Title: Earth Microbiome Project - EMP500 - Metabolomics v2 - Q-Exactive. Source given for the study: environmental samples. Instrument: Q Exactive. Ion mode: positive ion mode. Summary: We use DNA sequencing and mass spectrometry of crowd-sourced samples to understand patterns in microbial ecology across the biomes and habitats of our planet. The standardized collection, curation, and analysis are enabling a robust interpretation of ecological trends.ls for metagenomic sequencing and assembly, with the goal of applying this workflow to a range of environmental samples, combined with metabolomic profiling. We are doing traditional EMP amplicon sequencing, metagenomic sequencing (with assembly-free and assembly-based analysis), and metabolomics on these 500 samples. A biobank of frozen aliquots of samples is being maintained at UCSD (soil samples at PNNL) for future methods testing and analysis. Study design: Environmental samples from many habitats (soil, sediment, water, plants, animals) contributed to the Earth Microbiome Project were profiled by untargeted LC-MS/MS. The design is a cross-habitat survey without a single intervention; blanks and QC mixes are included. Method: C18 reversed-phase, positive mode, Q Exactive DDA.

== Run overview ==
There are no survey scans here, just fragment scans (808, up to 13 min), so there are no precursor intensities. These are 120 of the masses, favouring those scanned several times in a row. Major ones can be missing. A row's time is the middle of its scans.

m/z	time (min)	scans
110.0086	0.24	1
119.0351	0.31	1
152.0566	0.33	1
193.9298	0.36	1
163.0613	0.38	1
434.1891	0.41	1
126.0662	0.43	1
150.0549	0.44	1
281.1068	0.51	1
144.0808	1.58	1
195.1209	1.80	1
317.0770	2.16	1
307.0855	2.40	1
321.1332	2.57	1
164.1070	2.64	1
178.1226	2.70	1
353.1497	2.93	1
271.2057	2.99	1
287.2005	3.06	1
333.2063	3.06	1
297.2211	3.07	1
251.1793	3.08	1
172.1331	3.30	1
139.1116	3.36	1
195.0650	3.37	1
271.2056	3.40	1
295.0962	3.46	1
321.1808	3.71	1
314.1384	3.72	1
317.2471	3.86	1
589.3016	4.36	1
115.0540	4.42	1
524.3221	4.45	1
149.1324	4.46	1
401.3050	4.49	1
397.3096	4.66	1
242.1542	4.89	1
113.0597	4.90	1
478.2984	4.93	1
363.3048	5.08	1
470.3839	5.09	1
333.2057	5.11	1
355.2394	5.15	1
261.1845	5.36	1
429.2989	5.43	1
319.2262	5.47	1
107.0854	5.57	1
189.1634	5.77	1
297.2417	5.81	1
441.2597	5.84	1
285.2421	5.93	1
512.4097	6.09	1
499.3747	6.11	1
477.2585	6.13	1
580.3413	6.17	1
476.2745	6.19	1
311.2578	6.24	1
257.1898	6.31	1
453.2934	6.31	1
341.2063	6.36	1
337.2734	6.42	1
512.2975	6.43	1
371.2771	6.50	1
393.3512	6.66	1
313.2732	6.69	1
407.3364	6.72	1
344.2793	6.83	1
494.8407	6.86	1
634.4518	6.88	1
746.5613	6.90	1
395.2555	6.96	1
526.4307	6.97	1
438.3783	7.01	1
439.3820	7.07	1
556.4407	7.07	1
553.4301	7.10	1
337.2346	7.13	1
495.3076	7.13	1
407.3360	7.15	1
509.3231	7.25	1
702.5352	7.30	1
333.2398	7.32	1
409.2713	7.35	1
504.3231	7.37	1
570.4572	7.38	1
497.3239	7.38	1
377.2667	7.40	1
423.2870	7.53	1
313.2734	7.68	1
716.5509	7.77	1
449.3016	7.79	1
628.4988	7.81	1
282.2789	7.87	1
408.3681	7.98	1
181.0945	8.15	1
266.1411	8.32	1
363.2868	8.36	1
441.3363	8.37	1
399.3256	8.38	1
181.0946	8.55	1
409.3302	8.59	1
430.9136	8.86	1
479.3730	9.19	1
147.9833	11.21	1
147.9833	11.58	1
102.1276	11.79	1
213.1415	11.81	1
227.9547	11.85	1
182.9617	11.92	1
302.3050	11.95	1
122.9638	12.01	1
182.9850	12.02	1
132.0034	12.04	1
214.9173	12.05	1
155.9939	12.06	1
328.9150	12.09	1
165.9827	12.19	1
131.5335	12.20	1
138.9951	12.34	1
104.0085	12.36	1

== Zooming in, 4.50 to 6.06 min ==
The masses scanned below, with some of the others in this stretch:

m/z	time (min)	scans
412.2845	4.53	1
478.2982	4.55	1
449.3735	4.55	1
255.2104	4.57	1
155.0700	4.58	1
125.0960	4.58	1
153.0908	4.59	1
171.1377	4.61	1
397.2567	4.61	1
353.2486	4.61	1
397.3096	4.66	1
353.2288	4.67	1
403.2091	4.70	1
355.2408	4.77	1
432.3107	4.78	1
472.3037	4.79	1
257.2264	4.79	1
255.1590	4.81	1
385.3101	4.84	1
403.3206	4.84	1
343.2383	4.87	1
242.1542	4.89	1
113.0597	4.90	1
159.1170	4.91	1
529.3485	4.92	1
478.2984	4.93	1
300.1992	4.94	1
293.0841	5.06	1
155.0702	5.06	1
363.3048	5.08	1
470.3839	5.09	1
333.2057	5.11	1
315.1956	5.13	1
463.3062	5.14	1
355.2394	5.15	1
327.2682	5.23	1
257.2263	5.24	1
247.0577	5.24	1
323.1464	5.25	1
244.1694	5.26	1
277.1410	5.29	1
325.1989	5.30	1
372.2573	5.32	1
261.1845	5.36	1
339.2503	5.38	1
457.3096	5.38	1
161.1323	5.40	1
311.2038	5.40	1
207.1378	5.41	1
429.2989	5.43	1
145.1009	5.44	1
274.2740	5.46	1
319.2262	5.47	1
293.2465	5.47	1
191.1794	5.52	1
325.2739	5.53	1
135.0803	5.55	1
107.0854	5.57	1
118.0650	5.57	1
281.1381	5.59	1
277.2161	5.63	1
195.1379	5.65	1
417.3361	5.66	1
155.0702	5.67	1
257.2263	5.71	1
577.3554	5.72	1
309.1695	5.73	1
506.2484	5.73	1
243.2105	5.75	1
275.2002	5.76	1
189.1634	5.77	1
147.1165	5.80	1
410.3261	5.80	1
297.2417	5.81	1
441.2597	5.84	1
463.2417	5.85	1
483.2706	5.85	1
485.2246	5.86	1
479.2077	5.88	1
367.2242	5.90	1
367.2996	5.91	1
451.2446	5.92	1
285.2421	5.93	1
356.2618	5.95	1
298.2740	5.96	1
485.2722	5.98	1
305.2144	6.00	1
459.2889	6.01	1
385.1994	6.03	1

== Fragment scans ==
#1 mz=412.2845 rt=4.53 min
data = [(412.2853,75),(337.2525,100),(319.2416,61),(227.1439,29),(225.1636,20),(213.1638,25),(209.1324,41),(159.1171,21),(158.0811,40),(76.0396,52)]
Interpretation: Ion formula C26H38NO3+; adduct and structure open. Likely class: Steroids and steroid derivatives.
Peaks: 412.2853 = C26H38NO3+ precursor | 337.2525 = C24H33O+ (C2H5NO2 lost) | 319.2416 = C24H31+ (C2H7NO3 lost) | 227.1439 = C16H19O+ (C10H19NO2 lost) | 225.1636 = C17H21+ (C9H17NO3 lost) | 213.1638 = C16H21+ (C10H17NO3 lost) | 209.1324 = C16H17+ | 159.1171 = C12H15+ | 158.0811 = C7H12NO3+ | 76.0396 = C2H6NO2+

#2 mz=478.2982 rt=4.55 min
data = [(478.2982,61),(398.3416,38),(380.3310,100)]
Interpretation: Ion formula probably C27H44NO4S+.
Peaks: 478.2982 = C27H44NO4S+ precursor | 398.3416 = C27H44NO+ (SO3 lost) | 380.3310 = C27H42N+ (H2O4S lost)

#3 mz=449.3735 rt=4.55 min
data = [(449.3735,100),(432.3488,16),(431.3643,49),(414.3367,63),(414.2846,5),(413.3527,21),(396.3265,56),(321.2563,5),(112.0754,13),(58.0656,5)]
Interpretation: C27H49N2O3+; most likely C27H48N2O3 as [M+H]+. No structure assigned. Likely class: Steroids and steroid derivatives.
Candidates for C27H48N2O3 [M+H]+, with the chance of each: CC(CCC(=O)NCCCN)C1CCC2C3CCC4CC(O)CCC4(C)C3CC(O)C12C (in silico), p=0.10 | CC(CCC(=O)NCCCN)C1CCC2C3C(O)CC4CCCCC4(C)C3CC(O)C12C (in silico), p=0.09 | something else, p=0.81
Peaks: 449.3735 = C27H49N2O3+ precursor | 431.3643 = C27H47N2O2+ (H2O lost) | 414.3367 = C27H44NO2+ (H2O + NH3 lost) | 413.3527 = C27H45N2O+ (2 H2O lost) | 396.3265 = C27H42NO+ (2 H2O + NH3 lost) | 112.0754 = C6H10NO+ | 58.0656 = C3H8N+

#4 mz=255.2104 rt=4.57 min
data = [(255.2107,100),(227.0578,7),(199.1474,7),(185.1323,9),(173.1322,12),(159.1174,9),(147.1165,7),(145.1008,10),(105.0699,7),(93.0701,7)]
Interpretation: Neutral losses: C4H8 to 199.1474. Fragments with one fitting formula: 173.1322 C13H17+, 147.1165 C11H15+, 145.1008 C11H13+, 105.0699 C8H9+, 93.0701 C7H9+. No formula scored well. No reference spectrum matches.

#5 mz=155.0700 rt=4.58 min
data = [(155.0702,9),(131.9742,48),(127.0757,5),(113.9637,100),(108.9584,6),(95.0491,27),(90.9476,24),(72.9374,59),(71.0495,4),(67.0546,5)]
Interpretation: Ion formula C8H11O3+; adduct and structure open. Some main peaks are unassigned, so the spectrum may be mixed.

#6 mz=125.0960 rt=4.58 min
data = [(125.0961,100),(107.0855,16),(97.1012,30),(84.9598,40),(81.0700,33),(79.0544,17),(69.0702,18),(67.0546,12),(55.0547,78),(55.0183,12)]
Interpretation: C8H13O+; most likely C8H12O as [M+H]+. No structure assigned.
Peaks: 125.0961 = C8H13O+ precursor | 107.0855 = C8H11+ (H2O lost) | 97.1012 = C7H13+ (CO lost) | 81.0700 = C6H9+ (C2H4O lost) | 79.0544 = C6H7+ (C2H6O lost) | 69.0702 = C5H9+ (C3H4O lost) | 67.0546 = C5H7+ (C3H6O lost) | 55.0547 = C4H7+ (C4H6O lost) | 55.0183 = C3H3O+ (C5H10 lost)

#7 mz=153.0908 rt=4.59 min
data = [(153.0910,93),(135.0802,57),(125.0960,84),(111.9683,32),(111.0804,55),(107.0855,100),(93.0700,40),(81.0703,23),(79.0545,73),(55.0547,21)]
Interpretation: Ion formula C9H13O2+; adduct and structure open.
Peaks: 153.0910 = C9H13O2+ precursor | 135.0802 = C9H11O+ (H2O lost) | 125.0960 = C8H13O+ (CO lost) | 111.0804 = C7H11O+ (C2H2O lost) | 107.0855 = C8H11+ (CH2O2 lost) | 93.0700 = C7H9+ (C2H4O2 lost) | 81.0703 = C6H9+ (C3H4O2 lost) | 79.0545 = C6H7+ (C3H6O2 lost) | 55.0547 = C4H7+ (C5H6O2 lost)

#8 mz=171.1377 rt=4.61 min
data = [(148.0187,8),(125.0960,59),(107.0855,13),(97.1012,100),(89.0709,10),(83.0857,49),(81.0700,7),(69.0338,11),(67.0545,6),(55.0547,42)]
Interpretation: A weak lead: FA 8:1 ethyl ester, C10H18O2, [M+H]+.
Peaks: 125.0960 = C8H13O+ (C2H6O lost) | 107.0855 = C8H11+ | 97.1012 = C7H13+ (C3H6O2 lost) | 83.0857 = C6H11+ (C4H8O2 lost) | 81.0700 = C6H9+ (C4H10O2 lost) | 69.0338 = C4H5O+ (C6H14O lost) | 67.0545 = C5H7+ (C5H12O2 lost) | 55.0547 = C4H7+ (C6H12O2 lost)

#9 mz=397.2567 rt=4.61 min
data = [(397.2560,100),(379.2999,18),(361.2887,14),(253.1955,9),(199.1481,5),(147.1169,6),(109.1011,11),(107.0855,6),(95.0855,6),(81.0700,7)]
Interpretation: Ion formula probably C22H37O6+. This ion alone may not settle the call.
Peaks: 397.2560 = C22H37O6+ precursor | 253.1955 = C19H25+ | 199.1481 = C15H19+ | 147.1169 = C11H15+ | 109.1011 = C8H13+ | 107.0855 = C8H11+ | 95.0855 = C7H11+ | 81.0700 = C6H9+

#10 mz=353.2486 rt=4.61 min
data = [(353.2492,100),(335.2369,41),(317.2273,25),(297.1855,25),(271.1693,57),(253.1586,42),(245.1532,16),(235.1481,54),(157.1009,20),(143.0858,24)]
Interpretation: Ion formula C24H33O2+; adduct and structure open. Likely class: Steroids and steroid derivatives.
Peaks: 353.2492 = C24H33O2+ precursor | 335.2369 = C24H31O+ (H2O lost) | 317.2273 = C24H29+ (2 H2O lost) | 297.1855 = C20H25O2+ (C4H8 lost) | 271.1693 = C18H23O2+ (C6H10 lost) | 253.1586 = C18H21O+ (C6H12O lost) | 245.1532 = C16H21O2+ (C8H12 lost) | 235.1481 = C18H19+ (C6H14O2 lost) | 157.1009 = C12H13+ (C12H20O2 lost) | 143.0858 = C11H11+

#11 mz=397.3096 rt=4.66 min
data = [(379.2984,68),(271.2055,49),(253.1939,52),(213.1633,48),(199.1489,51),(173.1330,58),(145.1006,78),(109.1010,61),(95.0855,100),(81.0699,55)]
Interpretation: Ion formula C27H41O2+; adduct and structure open. Likely class: Steroids and steroid derivatives.
Candidates, with the chance of each: CC(CCCC(C)C1CCC2=C3CCC4CC(=O)CCC4(C)C3CCC21C)C(=O)O as [M+H-H2O]+, p=0.11 | C=C1CCC(O)CC1=CC=C1CCCC2(C)C1CCC2C(C)C=CC=C(C)CO as [M+H]+, p=0.05 | 3beta,7alpha-Dihydroxy-5-cholestenoate, CC(CCCC(C)C1CCC2C3C(O)C=C4CC(O)CCC4(C)C3CCC12C)C(=O)O as [M+H-2H2O]+, p=0.05 | something else, p=0.79
Peaks: 379.2984 = C27H39O+ (H2O lost) | 271.2055 = C19H27O+ (C8H14O lost) | 213.1633 = C16H21+ (C11H20O2 lost) | 199.1489 = C15H19+ (C12H22O2 lost) | 173.1330 = C13H17+ | 145.1006 = C11H13+ | 109.1010 = C8H13+ | 95.0855 = C7H11+ | 81.0699 = C6H9+

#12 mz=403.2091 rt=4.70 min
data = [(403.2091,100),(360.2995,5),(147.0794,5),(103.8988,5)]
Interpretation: Ion formula probably C21H32NaO6+. A better scan would help confirm this.

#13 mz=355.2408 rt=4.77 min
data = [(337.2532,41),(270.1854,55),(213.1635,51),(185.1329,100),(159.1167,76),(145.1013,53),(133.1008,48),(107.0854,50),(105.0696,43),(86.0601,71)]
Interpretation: Fragments with one fitting formula: 159.1167 C12H15+, 145.1013 C11H13+, 133.1008 C10H13+, 107.0854 C8H11+, 105.0696 C8H9+, 86.0601 C4H8NO+. Candidate ion formulas, none certain: C19H35N2O2S+ 0.40. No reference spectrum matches.

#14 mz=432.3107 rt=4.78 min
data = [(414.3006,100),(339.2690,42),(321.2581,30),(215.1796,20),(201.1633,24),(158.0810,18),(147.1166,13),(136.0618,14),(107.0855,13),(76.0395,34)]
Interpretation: Putatively Glycoursodeoxycholic acid (C26H43NO5, [M+H-H2O]+): CC(CCC(=O)NCC(=O)O)C1CCC2C3C(O)CC4CC(O)CCC4(C)C3CCC12C. (Lipids and lipid-like molecules / Steroids and steroid derivatives).
Peaks: 414.3006 = C26H40NO3+ (H2O lost) | 339.2690 = C24H35O+ (C2H7NO3 lost) | 321.2581 = C24H33+ | 215.1796 = C16H23+ | 201.1633 = C15H21+ | 158.0810 = C7H12NO3+ (piece *C(C)CCC(=O)NCC(=O)O) | 147.1166 = C11H15+ | 107.0855 = C8H11+ | 76.0395 = C2H6NO2+

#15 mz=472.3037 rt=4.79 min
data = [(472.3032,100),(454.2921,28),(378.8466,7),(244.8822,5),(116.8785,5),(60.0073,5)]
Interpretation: Neutral losses: H2O to 454.2921. Candidate ion formulas, none certain: C26H43NNaO5+ 0.13. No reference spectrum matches.

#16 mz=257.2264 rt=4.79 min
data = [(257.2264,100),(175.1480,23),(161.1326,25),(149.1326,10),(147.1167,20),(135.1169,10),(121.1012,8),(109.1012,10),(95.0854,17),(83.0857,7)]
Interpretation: Ion formula C19H29+; adduct and structure open. Likely class: Steroids and steroid derivatives.
Candidates, with the chance of each: Androstane-3,17-diol, CC12CCC3C(CCC4CC(O)CCC43C)C1CCC2O as [M+H-2H2O]+, p=0.12 | CC12CCCC1C1CC=C3CC(O)CCC3(C)C1CC2 as [M+H-H2O]+, p=0.09 | CC12CCCC=C1CCC1C2CCC2(C)C(O)CCC12 as [M+H-H2O]+, p=0.09 | something else, p=0.70
Peaks: 257.2264 = C19H29+ precursor | 175.1480 = C13H19+ (C6H10 lost) | 161.1326 = C12H17+ (C7H12 lost) | 149.1326 = C11H17+ (C8H12 lost) | 147.1167 = C11H15+ (C8H14 lost) | 135.1169 = C10H15+ (C9H14 lost) | 121.1012 = C9H13+ (C10H16 lost) | 109.1012 = C8H13+ (C11H16 lost) | 95.0854 = C7H11+ (C12H18 lost) | 83.0857 = C6H11+ (C13H18 lost)

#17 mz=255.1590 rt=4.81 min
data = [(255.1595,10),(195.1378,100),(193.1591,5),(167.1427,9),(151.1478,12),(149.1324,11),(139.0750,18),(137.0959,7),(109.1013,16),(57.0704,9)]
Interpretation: C14H23O4+; most likely C14H22O4 as [M+H]+. No structure assigned.
Peaks: 255.1595 = C14H23O4+ precursor | 195.1378 = C12H19O2+ (C2H4O2 lost) | 193.1591 = C13H21O+ (CH2O3 lost) | 167.1427 = C11H19O+ (C3H4O3 lost) | 151.1478 = C11H19+ (C3H4O4 lost) | 149.1324 = C11H17+ (C3H6O4 lost) | 139.0750 = C8H11O2+ (C6H12O2 lost) | 137.0959 = C9H13O+ (C5H10O3 lost) | 109.1013 = C8H13+ (C6H10O4 lost) | 57.0704 = C4H9+ (C10H14O4 lost)

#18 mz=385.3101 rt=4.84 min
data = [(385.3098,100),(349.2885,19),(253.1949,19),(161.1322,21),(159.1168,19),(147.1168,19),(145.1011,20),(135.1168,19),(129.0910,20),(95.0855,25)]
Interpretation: Ion formula C26H41O2+; adduct and structure open. Likely class: Steroids and steroid derivatives.
Peaks: 385.3098 = C26H41O2+ precursor | 349.2885 = C26H37+ (2 H2O lost) | 253.1949 = C19H25+ (C7H16O2 lost) | 161.1322 = C12H17+ | 159.1168 = C12H15+ | 147.1168 = C11H15+ | 145.1011 = C11H13+ | 135.1168 = C10H15+ | 129.0910 = C7H13O2+ | 95.0855 = C7H11+

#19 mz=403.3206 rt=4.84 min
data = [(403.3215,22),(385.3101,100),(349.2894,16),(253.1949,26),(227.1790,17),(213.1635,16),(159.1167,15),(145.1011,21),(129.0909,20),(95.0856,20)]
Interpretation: Ion formula C26H43O3+; adduct and structure open. Likely class: Steroids and steroid derivatives.
Peaks: 403.3215 = C26H43O3+ precursor | 385.3101 = C26H41O2+ (H2O lost) | 349.2894 = C26H37+ (3 H2O lost) | 227.1790 = C17H23+ (C9H20O3 lost) | 213.1635 = C16H21+ (C10H22O3 lost) | 159.1167 = C12H15+ | 145.1011 = C11H13+ | 129.0909 = C7H13O2+ | 95.0856 = C7H11+

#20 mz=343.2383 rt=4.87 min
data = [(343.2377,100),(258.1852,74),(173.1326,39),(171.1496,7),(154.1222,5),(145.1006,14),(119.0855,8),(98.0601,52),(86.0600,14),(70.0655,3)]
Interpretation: Ion formula probably C21H31N2O2+. A better scan would help confirm this.
Peaks: 343.2377 = C21H31N2O2+ precursor | 258.1852 = C17H24NO+ (C4H7NO lost) | 173.1326 = C13H17+ (C8H14N2O2 lost) | 171.1496 = C9H19N2O+ (C12H12O lost) | 154.1222 = C9H16NO+ (C12H15NO lost) | 145.1006 = C11H13+ (C10H18N2O2 lost) | 119.0855 = C9H11+ | 98.0601 = C5H8NO+ | 86.0600 = C4H8NO+ | 70.0655 = C4H8N+

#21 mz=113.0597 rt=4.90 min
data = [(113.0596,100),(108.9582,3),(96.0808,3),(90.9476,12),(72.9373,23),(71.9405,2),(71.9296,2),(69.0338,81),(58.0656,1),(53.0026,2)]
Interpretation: Likely (Hydroxyethyl)methacrylate, C=C(C)C(=O)OCCO (C6H10O3, [M+H-H2O]+).
Candidates for C6H10O3 [M+H-H2O]+, with the chance of each: (Hydroxyethyl)methacrylate, C=C(C)C(=O)OCCO, p=0.71 | something else, p=0.29
Peaks: 113.0596 = C6H9O2+ precursor | 69.0338 = C4H5O+ (C2H4O lost)

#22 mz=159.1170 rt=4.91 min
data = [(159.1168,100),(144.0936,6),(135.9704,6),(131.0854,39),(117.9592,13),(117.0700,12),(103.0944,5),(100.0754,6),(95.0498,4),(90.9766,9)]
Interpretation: Ion formula C12H15+; adduct and structure open. A better scan would help confirm this.
Peaks: 159.1168 = C12H15+ precursor | 144.0936 = C11H12+• | 131.0854 = C10H11+ (C2H4 lost) | 117.0700 = C9H9+ (C3H6 lost)

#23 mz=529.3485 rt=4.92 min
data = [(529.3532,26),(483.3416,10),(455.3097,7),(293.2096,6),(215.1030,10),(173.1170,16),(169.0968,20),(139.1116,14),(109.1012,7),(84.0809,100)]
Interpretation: Candidate ion formulas, none certain: C27H49N2O8+ 0.85. Top candidate: [M+H]+ of C27H48N2O8. Under C27H49N2O8+: fragment formulas: 483.3416 C26H47N2O6+, 215.1030 C9H15N2O4+, 173.1170 C9H17O3+, 169.0968 C8H13N2O2+, 139.1116 C9H15O+, 109.1012 C8H13+, 84.0809 C5H10N+. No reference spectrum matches.

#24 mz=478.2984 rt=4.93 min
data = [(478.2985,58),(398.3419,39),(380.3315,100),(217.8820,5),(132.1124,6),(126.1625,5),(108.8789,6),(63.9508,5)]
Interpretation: Ion formula probably C27H44NO4S+.
Peaks: 478.2985 = C27H44NO4S+ precursor | 398.3419 = C27H44NO+ (SO3 lost) | 380.3315 = C27H42N+ (H2O4S lost)

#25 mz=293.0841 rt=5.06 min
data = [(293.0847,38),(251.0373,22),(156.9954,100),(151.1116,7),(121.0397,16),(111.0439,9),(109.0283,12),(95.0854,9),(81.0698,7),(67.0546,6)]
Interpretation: Likely 4-((4-Isopropoxyphenyl)sulfonyl)phenol, CC(C)Oc1ccc(S(=O)(=O)c2ccc(O)cc2)cc1 (C15H16O4S, [M+H]+). Likely class: Benzene and substituted derivatives.
Candidates for C15H16O4S [M+H]+, with the chance of each: 4-((4-Isopropoxyphenyl)sulfonyl)phenol, CC(C)Oc1ccc(S(=O)(=O)c2ccc(O)cc2)cc1, p=0.89 | something else, p=0.11
Peaks: 293.0847 = C15H17O4S+ precursor | 251.0373 = C12H11O4S+ (C3H6 lost) | 156.9954 = C6H5O3S+ (piece *S(=O)(=O)c1ccc(O)cc1) | 111.0439 = C6H7O2+ (C9H10O2S lost) | 109.0283 = C6H5O2+ (C9H12O2S lost) | 95.0854 = C7H11+ (C8H6O4S lost) | 81.0698 = C6H9+ | 67.0546 = C5H7+

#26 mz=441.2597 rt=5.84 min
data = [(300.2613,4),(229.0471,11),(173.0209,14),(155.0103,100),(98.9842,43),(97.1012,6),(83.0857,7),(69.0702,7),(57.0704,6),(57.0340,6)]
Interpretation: A weak lead: LPG O-14:1, C20H41O8P, [M+H]+.
Peaks: 229.0471 = C6H14O7P+ | 173.0209 = C3H10O6P+ | 155.0103 = C3H8O5P+ | 98.9842 = H4O4P+ | 97.1012 = C7H13+ | 83.0857 = C6H11+ | 69.0702 = C5H9+ | 57.0704 = C4H9+ | 57.0340 = C3H5O+

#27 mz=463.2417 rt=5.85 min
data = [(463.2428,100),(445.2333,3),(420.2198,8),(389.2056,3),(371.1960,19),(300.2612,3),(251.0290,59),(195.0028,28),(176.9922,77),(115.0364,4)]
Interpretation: Appears at about the same time as scan 26, and together they fit one molecule, C20H41O8P, as [M+H]+ there and [M+Na]+ here. A weak lead: LPG O-14:1, C20H41O8P, [M+Na]+.
Peaks: 463.2428 = C20H41NaO8P+ precursor | 445.2333 = C20H39NaO7P+ (H2O lost) | 389.2056 = C17H35NaO6P+ (C3H6O2 lost) | 371.1960 = C17H33NaO5P+ (C3H8O3 lost) | 251.0290 = C6H13NaO7P+ | 195.0028 = C3H9NaO6P+ | 176.9922 = C3H7NaO5P+ | 115.0364 = C3H8NaO3+

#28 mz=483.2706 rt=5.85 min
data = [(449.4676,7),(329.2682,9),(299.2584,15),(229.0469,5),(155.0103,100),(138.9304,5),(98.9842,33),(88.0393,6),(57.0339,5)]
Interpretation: Fragments with one fitting formula: 88.0393 C3H6NO2+. Candidate ion formulas, none certain: C22H44O9P+ 0.40; C27H40NaO6+ 0.13. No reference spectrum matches.

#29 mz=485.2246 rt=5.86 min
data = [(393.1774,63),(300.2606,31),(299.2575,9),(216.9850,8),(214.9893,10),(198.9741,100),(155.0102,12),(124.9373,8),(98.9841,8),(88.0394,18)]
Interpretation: Elutes with scan 26, and the two masses fit one molecule, C20H41O8P, as [M+H]+ there and [M+2Na-H]+ here. Without that clue: Fragments with one fitting formula: 88.0394 C3H6NO2+. No formula scored well. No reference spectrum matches.

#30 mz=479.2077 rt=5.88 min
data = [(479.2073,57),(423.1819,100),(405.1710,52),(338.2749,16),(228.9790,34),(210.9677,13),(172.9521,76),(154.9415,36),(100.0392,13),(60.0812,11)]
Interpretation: Fragments with one fitting formula: 100.0392 C4H6NO2+, 60.0812 C3H10N+. No formula scored well. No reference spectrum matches.

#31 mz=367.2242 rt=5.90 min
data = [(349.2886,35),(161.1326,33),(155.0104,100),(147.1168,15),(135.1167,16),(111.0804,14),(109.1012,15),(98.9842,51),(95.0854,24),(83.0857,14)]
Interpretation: A weak lead: LPA O-14:1, C17H35O6P, [M+H]+.
Peaks: 161.1326 = C12H17+ | 155.0104 = C3H8O5P+ | 147.1168 = C11H15+ | 135.1167 = C10H15+ | 111.0804 = C7H11O+ | 109.1012 = C8H13+ | 98.9842 = H4O4P+ | 95.0854 = C7H11+ | 83.0857 = C6H11+

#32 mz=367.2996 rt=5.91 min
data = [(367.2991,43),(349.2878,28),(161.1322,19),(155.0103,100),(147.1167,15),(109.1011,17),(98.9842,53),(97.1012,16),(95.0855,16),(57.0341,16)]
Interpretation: Ion formula C26H39O+; adduct and structure open. Likely class: Steroids and steroid derivatives. A better scan would help confirm this.
Peaks: 367.2991 = C26H39O+ precursor | 349.2878 = C26H37+ (H2O lost) | 161.1322 = C12H17+ | 147.1167 = C11H15+ | 109.1011 = C8H13+ | 97.1012 = C7H13+ | 95.0855 = C7H11+ | 57.0341 = C3H5O+

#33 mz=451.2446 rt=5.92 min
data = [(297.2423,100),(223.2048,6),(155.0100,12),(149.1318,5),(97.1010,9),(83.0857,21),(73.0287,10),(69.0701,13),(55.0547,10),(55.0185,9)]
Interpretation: A weak lead: LPG 15:1, C21H41O9P, [M+H-H2O]+.
Peaks: 297.2423 = C18H33O3+ (C3H7O5P lost) | 223.2048 = C15H27O+ | 155.0100 = C3H8O5P+ | 149.1318 = C11H17+ | 97.1010 = C7H13+ | 83.0857 = C6H11+ | 73.0287 = C3H5O2+ | 69.0701 = C5H9+ | 55.0547 = C4H7+ | 55.0185 = C3H3O+

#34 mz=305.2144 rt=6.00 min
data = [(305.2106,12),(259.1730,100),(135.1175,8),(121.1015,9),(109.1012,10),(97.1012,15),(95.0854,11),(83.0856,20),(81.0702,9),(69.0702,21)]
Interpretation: C16H33O3S+; most likely C16H32O3S as [M+H]+. No structure assigned.
Peaks: 259.1730 = C14H27O2S+ (C2H6O lost) | 135.1175 = C10H15+ | 121.1015 = C9H13+ | 109.1012 = C8H13+ | 97.1012 = C7H13+ | 95.0854 = C7H11+ | 83.0856 = C6H11+ | 81.0702 = C6H9+ | 69.0702 = C5H9+

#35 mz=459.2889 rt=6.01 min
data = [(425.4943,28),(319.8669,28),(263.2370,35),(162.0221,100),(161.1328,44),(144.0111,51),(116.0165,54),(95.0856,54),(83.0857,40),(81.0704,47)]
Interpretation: Fragments with one fitting formula: 161.1328 C12H17+, 95.0856 C7H11+, 83.0857 C6H11+, 81.0704 C6H9+. Candidate ion formulas, none certain: C23H43N2O5S+ 0.36. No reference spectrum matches.

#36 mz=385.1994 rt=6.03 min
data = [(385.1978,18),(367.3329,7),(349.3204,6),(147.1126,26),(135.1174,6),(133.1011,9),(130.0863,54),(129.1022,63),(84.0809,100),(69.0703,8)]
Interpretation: Fragments with one fitting formula: 147.1126 C6H15N2O2+, 133.1011 C10H13+, 130.0863 C6H12NO2+, 129.1022 C6H13N2O+, 84.0809 C5H10N+, 69.0703 C5H9+. No formula scored well. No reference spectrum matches.

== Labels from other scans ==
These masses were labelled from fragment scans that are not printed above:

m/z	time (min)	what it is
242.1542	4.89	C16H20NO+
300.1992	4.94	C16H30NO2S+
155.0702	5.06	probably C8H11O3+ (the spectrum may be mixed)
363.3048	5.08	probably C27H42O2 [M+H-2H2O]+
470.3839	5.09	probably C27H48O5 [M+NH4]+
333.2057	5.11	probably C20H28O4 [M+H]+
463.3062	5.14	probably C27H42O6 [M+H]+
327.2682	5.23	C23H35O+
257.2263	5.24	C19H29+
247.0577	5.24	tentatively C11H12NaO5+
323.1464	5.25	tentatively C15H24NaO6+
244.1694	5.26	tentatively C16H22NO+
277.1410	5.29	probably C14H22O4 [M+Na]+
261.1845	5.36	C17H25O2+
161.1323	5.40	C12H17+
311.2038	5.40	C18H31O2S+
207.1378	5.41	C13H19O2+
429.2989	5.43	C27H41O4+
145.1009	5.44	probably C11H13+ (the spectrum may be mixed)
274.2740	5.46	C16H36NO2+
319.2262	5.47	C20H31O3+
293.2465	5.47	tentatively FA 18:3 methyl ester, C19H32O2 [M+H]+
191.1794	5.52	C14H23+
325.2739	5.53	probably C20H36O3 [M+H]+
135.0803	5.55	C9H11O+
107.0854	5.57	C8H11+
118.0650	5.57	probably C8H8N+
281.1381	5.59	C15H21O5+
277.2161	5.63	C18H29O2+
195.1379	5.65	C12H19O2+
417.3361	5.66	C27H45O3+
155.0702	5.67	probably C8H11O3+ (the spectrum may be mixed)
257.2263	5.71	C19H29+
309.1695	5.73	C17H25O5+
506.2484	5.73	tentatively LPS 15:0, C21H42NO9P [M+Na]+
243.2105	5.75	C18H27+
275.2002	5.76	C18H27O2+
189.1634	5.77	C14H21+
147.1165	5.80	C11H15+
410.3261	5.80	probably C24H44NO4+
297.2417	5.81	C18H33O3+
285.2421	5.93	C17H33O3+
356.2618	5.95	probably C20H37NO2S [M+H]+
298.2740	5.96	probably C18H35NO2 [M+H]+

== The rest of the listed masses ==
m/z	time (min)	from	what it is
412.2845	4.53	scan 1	C26H38NO3+
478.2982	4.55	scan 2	tentatively C27H44NO4S+
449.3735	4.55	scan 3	probably C27H48N2O3 [M+H]+
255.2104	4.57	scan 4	not assigned
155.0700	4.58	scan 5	probably C8H11O3+ (the spectrum may be mixed)
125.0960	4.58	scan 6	probably C8H12O [M+H]+
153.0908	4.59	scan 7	C9H13O2+
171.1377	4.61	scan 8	tentatively FA 8:1 ethyl ester, C10H18O2 [M+H]+
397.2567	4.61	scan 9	tentatively C22H37O6+
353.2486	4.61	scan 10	C24H33O2+
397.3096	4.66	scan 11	C27H41O2+
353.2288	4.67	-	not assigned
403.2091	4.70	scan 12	tentatively C21H32NaO6+
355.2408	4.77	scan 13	not assigned
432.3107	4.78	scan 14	putatively Glycoursodeoxycholic acid, C26H43NO5 [M+H-H2O]+
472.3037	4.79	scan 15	not assigned
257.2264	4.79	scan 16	C19H29+
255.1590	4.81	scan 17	probably C14H22O4 [M+H]+
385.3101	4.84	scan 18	C26H41O2+
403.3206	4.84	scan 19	C26H43O3+
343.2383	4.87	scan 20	tentatively C21H31N2O2+
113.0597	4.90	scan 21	likely (Hydroxyethyl)methacrylate, C6H10O3 [M+H-H2O]+, usually a lab contaminant
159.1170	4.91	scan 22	probably C12H15+
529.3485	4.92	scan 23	not assigned
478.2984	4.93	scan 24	tentatively C27H44NO4S+
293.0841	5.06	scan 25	likely 4-((4-Isopropoxyphenyl)sulfonyl)phenol, C15H16O4S [M+H]+, usually a lab contaminant
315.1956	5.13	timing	probably [M+H-H2O]+ of the molecule that gives 333.2057 (C20H28O4)
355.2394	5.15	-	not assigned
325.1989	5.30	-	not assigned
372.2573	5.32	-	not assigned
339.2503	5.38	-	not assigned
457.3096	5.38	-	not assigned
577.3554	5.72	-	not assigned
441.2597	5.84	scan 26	tentatively LPG O-14:1, C20H41O8P [M+H]+
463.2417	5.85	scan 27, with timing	probably [M+Na]+ of the molecule that gives 441.2597 (tentatively LPG O-14:1)
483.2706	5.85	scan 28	not assigned
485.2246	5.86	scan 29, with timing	probably [M+2Na-H]+ of the molecule that gives 441.2597 (tentatively LPG O-14:1)
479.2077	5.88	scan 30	not assigned
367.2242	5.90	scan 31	tentatively LPA O-14:1, C17H35O6P [M+H]+
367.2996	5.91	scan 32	probably C26H39O+
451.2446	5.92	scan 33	tentatively LPG 15:1, C21H41O9P [M+H-H2O]+
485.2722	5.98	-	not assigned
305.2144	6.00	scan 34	probably C16H32O3S [M+H]+
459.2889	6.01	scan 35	not assigned
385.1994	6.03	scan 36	not assigned

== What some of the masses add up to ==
- At 5.11 min, 2 masses probably come from one molecule, C20H28O4: 333.2057 [M+H]+ and 315.1956 [M+H-H2O]+.
- At 5.84 min, 3 masses probably come from one molecule, tentatively LPG O-14:1 (C20H41O8P): 441.2597 [M+H]+, 463.2417 [M+Na]+ and 485.2246 [M+2Na-H]+.